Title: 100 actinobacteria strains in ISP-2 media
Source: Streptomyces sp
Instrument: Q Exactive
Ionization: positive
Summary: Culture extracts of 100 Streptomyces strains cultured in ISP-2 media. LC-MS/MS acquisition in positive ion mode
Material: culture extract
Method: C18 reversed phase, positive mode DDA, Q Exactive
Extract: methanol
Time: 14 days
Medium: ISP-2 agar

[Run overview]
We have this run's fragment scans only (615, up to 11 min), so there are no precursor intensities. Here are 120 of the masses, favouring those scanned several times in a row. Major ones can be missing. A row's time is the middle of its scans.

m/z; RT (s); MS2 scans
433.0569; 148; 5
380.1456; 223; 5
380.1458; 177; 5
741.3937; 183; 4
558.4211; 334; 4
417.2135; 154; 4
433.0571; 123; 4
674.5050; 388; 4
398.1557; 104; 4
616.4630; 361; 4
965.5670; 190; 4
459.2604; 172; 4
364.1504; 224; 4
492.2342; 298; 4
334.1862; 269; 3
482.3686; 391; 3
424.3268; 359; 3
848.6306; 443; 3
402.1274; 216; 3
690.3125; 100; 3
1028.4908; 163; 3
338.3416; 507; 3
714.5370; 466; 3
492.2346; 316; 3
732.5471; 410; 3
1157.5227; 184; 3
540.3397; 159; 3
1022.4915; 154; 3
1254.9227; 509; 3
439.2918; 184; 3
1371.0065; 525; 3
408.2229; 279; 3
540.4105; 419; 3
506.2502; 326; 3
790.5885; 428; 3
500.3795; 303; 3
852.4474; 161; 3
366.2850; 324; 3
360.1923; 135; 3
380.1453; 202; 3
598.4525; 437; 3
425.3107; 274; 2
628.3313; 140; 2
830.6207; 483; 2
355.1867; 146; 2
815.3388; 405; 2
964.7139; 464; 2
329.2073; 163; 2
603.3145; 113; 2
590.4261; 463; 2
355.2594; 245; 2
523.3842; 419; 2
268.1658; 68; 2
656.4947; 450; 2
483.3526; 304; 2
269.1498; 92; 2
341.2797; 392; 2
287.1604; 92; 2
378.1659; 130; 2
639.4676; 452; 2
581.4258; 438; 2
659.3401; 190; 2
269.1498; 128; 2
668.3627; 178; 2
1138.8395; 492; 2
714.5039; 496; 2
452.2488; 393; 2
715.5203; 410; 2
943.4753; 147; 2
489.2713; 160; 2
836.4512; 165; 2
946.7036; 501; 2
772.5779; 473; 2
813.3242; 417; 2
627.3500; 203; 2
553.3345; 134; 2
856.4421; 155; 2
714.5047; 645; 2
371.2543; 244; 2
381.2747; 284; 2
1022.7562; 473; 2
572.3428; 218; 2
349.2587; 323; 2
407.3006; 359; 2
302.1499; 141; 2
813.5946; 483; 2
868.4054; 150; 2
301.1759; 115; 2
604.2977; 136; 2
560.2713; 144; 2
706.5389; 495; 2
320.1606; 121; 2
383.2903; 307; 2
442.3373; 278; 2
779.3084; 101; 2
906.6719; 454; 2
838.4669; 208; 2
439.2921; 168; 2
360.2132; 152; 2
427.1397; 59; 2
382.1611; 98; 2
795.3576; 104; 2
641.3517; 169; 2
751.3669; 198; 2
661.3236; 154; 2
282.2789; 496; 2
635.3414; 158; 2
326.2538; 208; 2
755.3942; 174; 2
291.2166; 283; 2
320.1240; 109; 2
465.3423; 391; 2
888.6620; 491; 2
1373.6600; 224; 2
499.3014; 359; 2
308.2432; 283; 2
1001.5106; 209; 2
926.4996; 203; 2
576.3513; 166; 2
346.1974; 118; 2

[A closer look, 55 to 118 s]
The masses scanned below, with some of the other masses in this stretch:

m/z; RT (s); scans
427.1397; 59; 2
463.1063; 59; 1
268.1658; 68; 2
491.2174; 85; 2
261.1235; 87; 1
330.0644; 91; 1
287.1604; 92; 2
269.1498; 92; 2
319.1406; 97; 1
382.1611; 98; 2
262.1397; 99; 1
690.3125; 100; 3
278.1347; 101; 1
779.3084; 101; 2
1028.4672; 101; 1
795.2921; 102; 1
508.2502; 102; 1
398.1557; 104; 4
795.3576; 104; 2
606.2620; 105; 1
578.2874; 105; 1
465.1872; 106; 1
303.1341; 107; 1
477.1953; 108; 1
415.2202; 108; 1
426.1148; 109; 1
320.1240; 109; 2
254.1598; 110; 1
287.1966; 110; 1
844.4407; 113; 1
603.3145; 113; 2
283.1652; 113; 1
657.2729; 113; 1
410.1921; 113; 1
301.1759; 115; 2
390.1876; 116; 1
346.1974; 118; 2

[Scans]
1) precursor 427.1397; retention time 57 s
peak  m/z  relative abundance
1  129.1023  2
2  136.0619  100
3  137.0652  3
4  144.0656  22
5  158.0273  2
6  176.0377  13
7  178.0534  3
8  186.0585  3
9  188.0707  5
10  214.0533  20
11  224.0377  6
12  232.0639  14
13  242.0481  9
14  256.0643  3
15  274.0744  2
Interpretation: Assigned ions: 214.0533 C9H12NO3S+, 144.0656 C6H10NO3+, 136.0619 C5H6N5+. C16H23N6O6S+; most likely C16H22N6O6S as [M+H]+. No structure assigned. Class: 5'-deoxyribonucleosides.
Ranked candidates for C16H22N6O6S [M+H]+: COC(=O)C(CSCC1OC(n2cnc3c(N)ncnc32)C(O)C1O)NC(C)=O (in silico) (9%); CC(=O)NC(CCSCC1OC(n2cnc3c(N)ncnc32)C(O)C1O)C(=O)O (in silico) (4%); not listed (87%)

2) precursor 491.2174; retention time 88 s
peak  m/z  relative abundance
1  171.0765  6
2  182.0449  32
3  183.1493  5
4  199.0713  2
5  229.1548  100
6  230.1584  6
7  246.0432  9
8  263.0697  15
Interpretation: Assigned ions: 229.1548 C11H21N2O3+, 182.0449 C8H8NO4+. Composition C20H35N4O8S+; not identified further. Class: Polypeptides.

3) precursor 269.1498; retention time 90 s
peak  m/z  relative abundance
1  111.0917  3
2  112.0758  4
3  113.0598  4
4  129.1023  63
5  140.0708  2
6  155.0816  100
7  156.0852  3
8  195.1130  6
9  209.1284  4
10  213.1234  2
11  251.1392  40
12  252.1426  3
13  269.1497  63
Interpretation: Fragments: 251.1392 C13H19N2O3+, 195.1130 C10H15N2O2+, 155.0816 C7H11N2O2+, 129.1023 C6H13N2O+. Ion formula probably C13H21N2O4+.

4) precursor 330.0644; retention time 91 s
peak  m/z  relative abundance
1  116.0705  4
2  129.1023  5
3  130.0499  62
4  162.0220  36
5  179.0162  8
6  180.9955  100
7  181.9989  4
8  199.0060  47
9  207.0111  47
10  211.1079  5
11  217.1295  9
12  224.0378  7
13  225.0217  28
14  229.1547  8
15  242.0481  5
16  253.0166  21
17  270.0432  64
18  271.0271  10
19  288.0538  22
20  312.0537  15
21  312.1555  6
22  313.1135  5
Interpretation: Assigned ions: 270.0432 C11H12NO5S+, 180.9955 C8H5O3S+, 130.0499 C5H8NO3+. C13H16NO7S+; most likely C13H15NO7S as [M+H]+. No structure assigned.

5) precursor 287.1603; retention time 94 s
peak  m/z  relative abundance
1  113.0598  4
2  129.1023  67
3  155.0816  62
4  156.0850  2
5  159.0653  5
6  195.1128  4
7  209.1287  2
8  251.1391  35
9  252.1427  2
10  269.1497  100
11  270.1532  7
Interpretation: Assigned ions: 269.1497 C13H21N2O4+, 251.1391 C13H19N2O3+, 159.0653 C7H11O4+, 155.0816 C7H11N2O2+, 129.1023 C6H13N2O+. C13H23N2O5+; most likely C13H22N2O5 as [M+H]+. No structure assigned.

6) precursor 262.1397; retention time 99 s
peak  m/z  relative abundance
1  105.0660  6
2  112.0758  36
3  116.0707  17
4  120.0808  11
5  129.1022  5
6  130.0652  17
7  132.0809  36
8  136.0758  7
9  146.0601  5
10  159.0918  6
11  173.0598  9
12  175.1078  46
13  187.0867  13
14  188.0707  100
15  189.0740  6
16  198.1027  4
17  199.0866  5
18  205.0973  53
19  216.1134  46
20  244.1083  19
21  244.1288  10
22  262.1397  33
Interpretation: Losses from the precursor: H2O to 244.1288. Fragments with one fitting formula: 136.0758 C8H10NO+, 120.0808 C8H10N+, 116.0707 C5H10NO2+, 112.0758 C6H10NO+, 105.0660 C3H9N2O2+. No formula scored well. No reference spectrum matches.

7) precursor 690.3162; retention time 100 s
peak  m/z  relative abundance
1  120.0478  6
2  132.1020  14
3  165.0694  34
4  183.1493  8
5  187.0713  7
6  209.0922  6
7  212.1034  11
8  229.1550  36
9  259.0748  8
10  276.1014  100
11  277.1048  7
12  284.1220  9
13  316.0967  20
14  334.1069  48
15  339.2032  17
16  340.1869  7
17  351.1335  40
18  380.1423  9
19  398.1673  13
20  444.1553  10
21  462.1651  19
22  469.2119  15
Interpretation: Fragments with one fitting formula: 132.1020 C6H14NO2+. No formula scored well. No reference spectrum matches.

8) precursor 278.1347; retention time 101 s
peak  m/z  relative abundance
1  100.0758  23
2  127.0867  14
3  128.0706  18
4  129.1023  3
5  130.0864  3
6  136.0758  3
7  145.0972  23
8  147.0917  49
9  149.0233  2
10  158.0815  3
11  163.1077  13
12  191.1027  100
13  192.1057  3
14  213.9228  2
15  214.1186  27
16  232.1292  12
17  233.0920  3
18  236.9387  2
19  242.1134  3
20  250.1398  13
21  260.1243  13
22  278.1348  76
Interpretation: Fragments: 214.1186 C9H16N3O3+, 191.1027 C7H15N2O4+, 147.0917 C9H11N2+, 145.0972 C6H13N2O2+. Ion formula probably C10H20N3O6+.

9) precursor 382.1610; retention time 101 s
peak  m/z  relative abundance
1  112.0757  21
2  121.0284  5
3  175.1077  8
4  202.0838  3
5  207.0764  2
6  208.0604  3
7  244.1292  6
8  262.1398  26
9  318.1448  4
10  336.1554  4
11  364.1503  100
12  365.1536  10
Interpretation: Assigned product ions: 364.1503 C17H22N3O6+, 262.1398 C10H20N3O5+, 112.0757 C6H10NO+. C17H24N3O7+; most likely C17H23N3O7 as [M+H]+. No structure assigned.

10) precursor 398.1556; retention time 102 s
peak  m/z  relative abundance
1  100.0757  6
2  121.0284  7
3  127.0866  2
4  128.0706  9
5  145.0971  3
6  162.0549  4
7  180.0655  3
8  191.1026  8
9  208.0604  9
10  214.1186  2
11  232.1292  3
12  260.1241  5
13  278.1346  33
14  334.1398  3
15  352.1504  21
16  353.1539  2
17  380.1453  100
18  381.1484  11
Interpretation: Fragment formulas: 380.1453 C17H22N3O7+, 352.1504 C16H22N3O6+, 278.1346 C10H20N3O6+, 208.0604 C10H10NO4+, 191.1026 C7H15N2O4+, 128.0706 C6H10NO2+. C17H24N3O8+; most likely C17H23N3O8 as [M+H]+. No structure assigned. Class: Carboxylic acids and derivatives.

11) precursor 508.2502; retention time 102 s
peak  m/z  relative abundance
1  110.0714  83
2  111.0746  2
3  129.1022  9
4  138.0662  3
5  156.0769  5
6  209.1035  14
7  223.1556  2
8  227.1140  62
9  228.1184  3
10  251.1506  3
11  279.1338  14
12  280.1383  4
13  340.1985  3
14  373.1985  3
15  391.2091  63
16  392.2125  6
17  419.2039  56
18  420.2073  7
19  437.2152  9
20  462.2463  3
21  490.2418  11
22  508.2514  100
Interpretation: Peaks explained: 391.2091 C18H27N6O4+, 110.0714 C5H8N3+. C22H34N7O7+; most likely C22H33N7O7 as [M+H]+. No structure assigned.

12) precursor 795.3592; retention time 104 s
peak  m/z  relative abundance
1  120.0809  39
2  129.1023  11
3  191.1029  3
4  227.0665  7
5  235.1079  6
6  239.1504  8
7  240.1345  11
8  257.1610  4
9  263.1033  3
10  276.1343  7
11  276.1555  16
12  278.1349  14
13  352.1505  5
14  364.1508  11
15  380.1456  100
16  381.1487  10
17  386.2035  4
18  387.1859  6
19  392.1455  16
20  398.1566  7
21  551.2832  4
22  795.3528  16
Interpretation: Fragments with one fitting formula: 129.1023 C6H13N2O+, 120.0809 C8H10N+. No formula scored well. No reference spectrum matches.

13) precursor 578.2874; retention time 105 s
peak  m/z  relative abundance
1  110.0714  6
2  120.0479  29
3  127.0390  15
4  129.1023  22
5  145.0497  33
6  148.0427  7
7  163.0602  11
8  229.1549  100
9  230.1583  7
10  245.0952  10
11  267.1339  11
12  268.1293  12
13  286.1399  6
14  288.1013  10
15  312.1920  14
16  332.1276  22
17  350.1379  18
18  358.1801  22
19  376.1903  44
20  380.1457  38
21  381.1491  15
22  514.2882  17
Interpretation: Fragments: 380.1457 C9H26N5O9S+, 376.1903 C16H30N3O5S+, 229.1549 C11H21N2O3+, 145.0497 C6H9O4+. Ion formula probably C24H44N5O9S+.

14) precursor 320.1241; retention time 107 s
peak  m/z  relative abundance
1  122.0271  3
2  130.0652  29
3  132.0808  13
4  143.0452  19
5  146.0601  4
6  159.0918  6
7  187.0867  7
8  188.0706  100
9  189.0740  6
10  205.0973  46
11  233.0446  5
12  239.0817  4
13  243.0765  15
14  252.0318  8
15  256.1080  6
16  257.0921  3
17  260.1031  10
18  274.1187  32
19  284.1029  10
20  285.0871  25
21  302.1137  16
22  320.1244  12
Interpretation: Losses from the precursor: H2O to 302.1137, H2O + NH3 to 285.0871, CH2O2 to 274.1187, C2H4O2 to 260.1031. Assigned ions: 274.1187 C14H16N3O3+, 205.0973 C11H13N2O2+, 188.0706 C11H10NO2+, 130.0652 C9H8N+. [M+H]+ of C15H17N3O5; a weak lead is aspartyltryptophan, NC(CC(=O)O)C(=O)NC(Cc1c[nH]c2ccccc12)C(=O)O or something close to it.

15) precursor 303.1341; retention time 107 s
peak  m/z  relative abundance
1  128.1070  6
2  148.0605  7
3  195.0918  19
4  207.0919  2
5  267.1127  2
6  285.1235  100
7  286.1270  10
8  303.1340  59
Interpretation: Peaks explained: 285.1235 C16H17N2O3+, 195.0918 C13H11N2+, 148.0605 C5H10NO4+, 128.1070 C7H14NO+. Composition C16H19N2O4+; not identified further.

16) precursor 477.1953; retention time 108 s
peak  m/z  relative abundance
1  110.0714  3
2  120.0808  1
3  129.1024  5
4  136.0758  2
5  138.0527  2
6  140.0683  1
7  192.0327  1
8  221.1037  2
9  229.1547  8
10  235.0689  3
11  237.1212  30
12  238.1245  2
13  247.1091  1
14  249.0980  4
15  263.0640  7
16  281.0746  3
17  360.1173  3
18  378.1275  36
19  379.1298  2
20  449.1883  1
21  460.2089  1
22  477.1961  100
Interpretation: Assigned ions: 378.1275 C15H21N3NaO7+, 263.0640 C10H12N2NaO5+, 237.1212 C10H18N2NaO3+, 229.1547 C11H21N2O3+, 129.1024 C6H13N2O+, 110.0714 C5H8N3+. C20H30N4NaO8+; most likely C20H30N4O8 as [M+Na]+. No structure assigned. Class: Polypeptides.
Ranked candidates for C20H30N4O8 [M+Na]+: CC(C)C(NC(=O)C1CCCN1C(=O)C(CCC(=O)O)NC(=O)C1CCC(=O)N1)C(=O)O (in silico) (17%); not listed (83%)

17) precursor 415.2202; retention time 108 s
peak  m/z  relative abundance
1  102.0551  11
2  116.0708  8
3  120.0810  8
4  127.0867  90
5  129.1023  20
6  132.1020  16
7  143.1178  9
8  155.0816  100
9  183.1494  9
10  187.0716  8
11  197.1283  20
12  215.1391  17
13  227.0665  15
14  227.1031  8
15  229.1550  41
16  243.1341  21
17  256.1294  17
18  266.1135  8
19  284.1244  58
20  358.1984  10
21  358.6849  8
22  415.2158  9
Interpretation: Fragments: 284.1244 C12H18N3O5+, 155.0816 C7H11N2O2+, 127.0867 C6H11N2O+. C18H31N4O7+; most likely C18H30N4O7 as [M+H]+. No structure assigned. Class: Polypeptides.

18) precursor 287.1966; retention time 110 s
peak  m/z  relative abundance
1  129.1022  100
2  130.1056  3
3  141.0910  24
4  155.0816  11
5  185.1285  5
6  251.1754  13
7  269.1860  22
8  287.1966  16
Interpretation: Assigned product ions: 269.1860 C14H25N2O3+, 251.1754 C14H23N2O2+, 185.1285 C9H17N2O2+, 155.0816 C7H11N2O2+, 141.0910 C8H13O2+, 129.1022 C6H13N2O+. C14H27N2O4+; most likely C14H26N2O4 as [M+H]+. No structure assigned. Class: Carboxylic acids and derivatives.
Ranked candidates for C14H26N2O4 [M+H]+: CC(C)C(O)C(O)C(C)C(=O)NC1CCCCNC1=O (in silico) (11%); not listed (89%)

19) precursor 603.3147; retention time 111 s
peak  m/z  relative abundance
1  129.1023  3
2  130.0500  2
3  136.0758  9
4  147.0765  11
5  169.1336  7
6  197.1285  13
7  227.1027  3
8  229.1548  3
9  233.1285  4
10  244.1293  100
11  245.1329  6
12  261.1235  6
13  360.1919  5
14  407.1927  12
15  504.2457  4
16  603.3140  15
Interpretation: Peaks explained: 407.1927 C19H27N4O6+, 244.1293 C10H18N3O4+, 197.1285 C10H17N2O2+, 169.1336 C9H17N2O+, 147.0765 C5H11N2O3+, 136.0758 C8H10NO+. Likely CC(C)C(N)C(=O)N1CCCC1C(=O)NC(Cc1ccc(O)cc1)C(=O)N1CCCC1C(=O)NC(CCC(N)=O)C(=O)O or a close isomer (C29H42N6O8, [M+H]+).

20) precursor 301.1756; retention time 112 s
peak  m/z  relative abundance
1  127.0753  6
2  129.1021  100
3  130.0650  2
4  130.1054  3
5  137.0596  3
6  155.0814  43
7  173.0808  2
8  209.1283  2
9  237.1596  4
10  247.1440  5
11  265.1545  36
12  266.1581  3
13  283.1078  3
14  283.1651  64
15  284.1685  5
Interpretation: Peaks explained: 283.1651 C14H23N2O4+, 129.1021 C6H13N2O+. C14H25N2O5+; most likely C14H24N2O5 as [M+H]+. No structure assigned. Class: Carboxylic acids and derivatives.

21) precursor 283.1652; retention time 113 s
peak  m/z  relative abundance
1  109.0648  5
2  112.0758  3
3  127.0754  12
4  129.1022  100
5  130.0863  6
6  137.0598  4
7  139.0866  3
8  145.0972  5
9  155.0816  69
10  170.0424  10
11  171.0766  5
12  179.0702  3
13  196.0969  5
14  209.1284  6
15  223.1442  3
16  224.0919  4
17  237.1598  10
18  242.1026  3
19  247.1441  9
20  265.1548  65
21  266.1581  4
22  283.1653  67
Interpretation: Appears at about the same time as scan 20, and together they fit one molecule, C14H24N2O5, as [M+H]+ there and [M+H-H2O]+ here. So this ion is probably C14H23N2O4+.

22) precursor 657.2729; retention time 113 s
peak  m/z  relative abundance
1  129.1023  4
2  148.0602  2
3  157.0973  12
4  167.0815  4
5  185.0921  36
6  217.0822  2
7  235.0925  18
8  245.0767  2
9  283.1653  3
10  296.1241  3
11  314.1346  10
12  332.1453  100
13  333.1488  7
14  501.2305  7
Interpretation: Peaks explained: 332.1453 C13H22N3O7+, 185.0921 C8H13N2O3+, 157.0973 C7H13N2O2+. C27H41N6O13+; most likely C27H40N6O13 as [M+H]+. No structure assigned. Class: Peptidomimetics.
Ranked candidates for C27H40N6O13 [M+H]+: CC(C)C(NC(=O)C(CC(=O)O)NC(=O)C1CCC(=O)N1)C(=O)N1CCCC1C(=O)NC(CO)C(=O)NC(CCC(=O)O)C(=O)O (in silico) (22%); not listed (78%)

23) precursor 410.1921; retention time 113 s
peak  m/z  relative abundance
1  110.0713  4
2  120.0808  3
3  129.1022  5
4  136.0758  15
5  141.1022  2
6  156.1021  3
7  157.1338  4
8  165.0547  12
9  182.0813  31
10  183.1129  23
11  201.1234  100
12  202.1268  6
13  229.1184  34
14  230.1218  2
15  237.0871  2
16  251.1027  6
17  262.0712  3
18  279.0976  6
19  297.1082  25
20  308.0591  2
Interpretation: Peaks explained: 229.1184 C10H17N2O4+, 201.1234 C9H17N2O3+, 182.0813 C9H12NO3+. [M+H]+ of C19H27N3O7; a weak lead is Ile-Asp-Tyr, CCC(C)C(N)C(=O)NC(CC(=O)O)C(=O)NC(Cc1ccc(O)cc1)C(=O)O or something close to it.

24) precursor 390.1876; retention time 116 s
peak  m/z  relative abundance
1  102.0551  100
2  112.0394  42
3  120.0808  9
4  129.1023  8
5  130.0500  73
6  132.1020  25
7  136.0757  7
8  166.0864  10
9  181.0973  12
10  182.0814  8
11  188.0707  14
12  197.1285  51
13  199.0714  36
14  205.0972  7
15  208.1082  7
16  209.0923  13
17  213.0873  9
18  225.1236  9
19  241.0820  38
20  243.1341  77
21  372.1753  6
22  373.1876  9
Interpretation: Assigned product ions: 243.1341 C11H19N2O4+, 241.0820 C10H13N2O5+, 197.1285 C10H17N2O2+, 130.0500 C5H8NO3+, 112.0394 C5H6NO2+, 102.0551 C4H8NO2+. C16H28N3O8+; most likely C16H27N3O8 as [M+H]+. No structure assigned.

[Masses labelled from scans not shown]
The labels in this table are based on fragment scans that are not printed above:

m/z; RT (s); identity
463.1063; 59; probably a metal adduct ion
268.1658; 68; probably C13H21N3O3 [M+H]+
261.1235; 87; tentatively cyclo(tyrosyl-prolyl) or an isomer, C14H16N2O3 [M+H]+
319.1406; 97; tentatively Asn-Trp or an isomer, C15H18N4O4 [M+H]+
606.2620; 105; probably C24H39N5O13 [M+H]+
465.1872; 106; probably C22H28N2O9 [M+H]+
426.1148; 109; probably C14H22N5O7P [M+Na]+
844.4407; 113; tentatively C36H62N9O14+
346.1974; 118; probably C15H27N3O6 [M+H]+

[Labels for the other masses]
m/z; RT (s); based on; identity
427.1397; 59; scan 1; probably C16H22N6O6S [M+H]+
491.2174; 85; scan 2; C20H35N4O8S+
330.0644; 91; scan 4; probably C13H15NO7S [M+H]+
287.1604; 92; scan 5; probably C13H22N2O5 [M+H]+
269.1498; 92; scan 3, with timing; probably [M+H-H2O]+ of the molecule that gives 287.1604 (C13H22N2O5)
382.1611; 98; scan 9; probably C17H23N3O7 [M+H]+
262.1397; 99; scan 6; unknown
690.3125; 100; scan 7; unknown
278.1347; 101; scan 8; tentatively C10H20N3O6+
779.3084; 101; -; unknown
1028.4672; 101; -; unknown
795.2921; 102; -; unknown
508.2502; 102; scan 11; probably C22H33N7O7 [M+H]+
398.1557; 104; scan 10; probably C17H23N3O8 [M+H]+
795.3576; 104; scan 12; unknown
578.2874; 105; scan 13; tentatively C24H44N5O9S+
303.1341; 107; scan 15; C16H19N2O4+
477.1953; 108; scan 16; probably C20H30N4O8 [M+Na]+
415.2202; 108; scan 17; probably C18H30N4O7 [M+H]+
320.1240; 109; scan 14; tentatively aspartyltryptophan or an isomer, C15H17N3O5 [M+H]+
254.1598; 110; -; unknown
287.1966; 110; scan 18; probably C14H26N2O4 [M+H]+
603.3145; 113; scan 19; likely CC(C)C(N)C(=O)N1CCCC1C(=O)NC(Cc1ccc(O)cc1)C(=O)N1CCCC1C(=O)NC(CCC(N)=O)C(=O)O or an isomer, C29H42N6O8 [M+H]+
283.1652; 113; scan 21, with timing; probably [M+H-H2O]+ of the molecule that gives 301.1759 (C14H24N2O5)
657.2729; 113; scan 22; probably C27H40N6O13 [M+H]+
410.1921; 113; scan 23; tentatively Ile-Asp-Tyr or an isomer, C19H27N3O7 [M+H]+
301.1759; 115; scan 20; probably C14H24N2O5 [M+H]+
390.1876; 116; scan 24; probably C16H27N3O8 [M+H]+

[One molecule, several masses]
- At 92 s, 2 masses probably come from one molecule, C13H22N2O5: 287.1604 [M+H]+ and 269.1498 [M+H-H2O]+.
- At 115 s, 2 masses probably come from one molecule, C14H24N2O5: 301.1759 [M+H]+ and 283.1652 [M+H-H2O]+.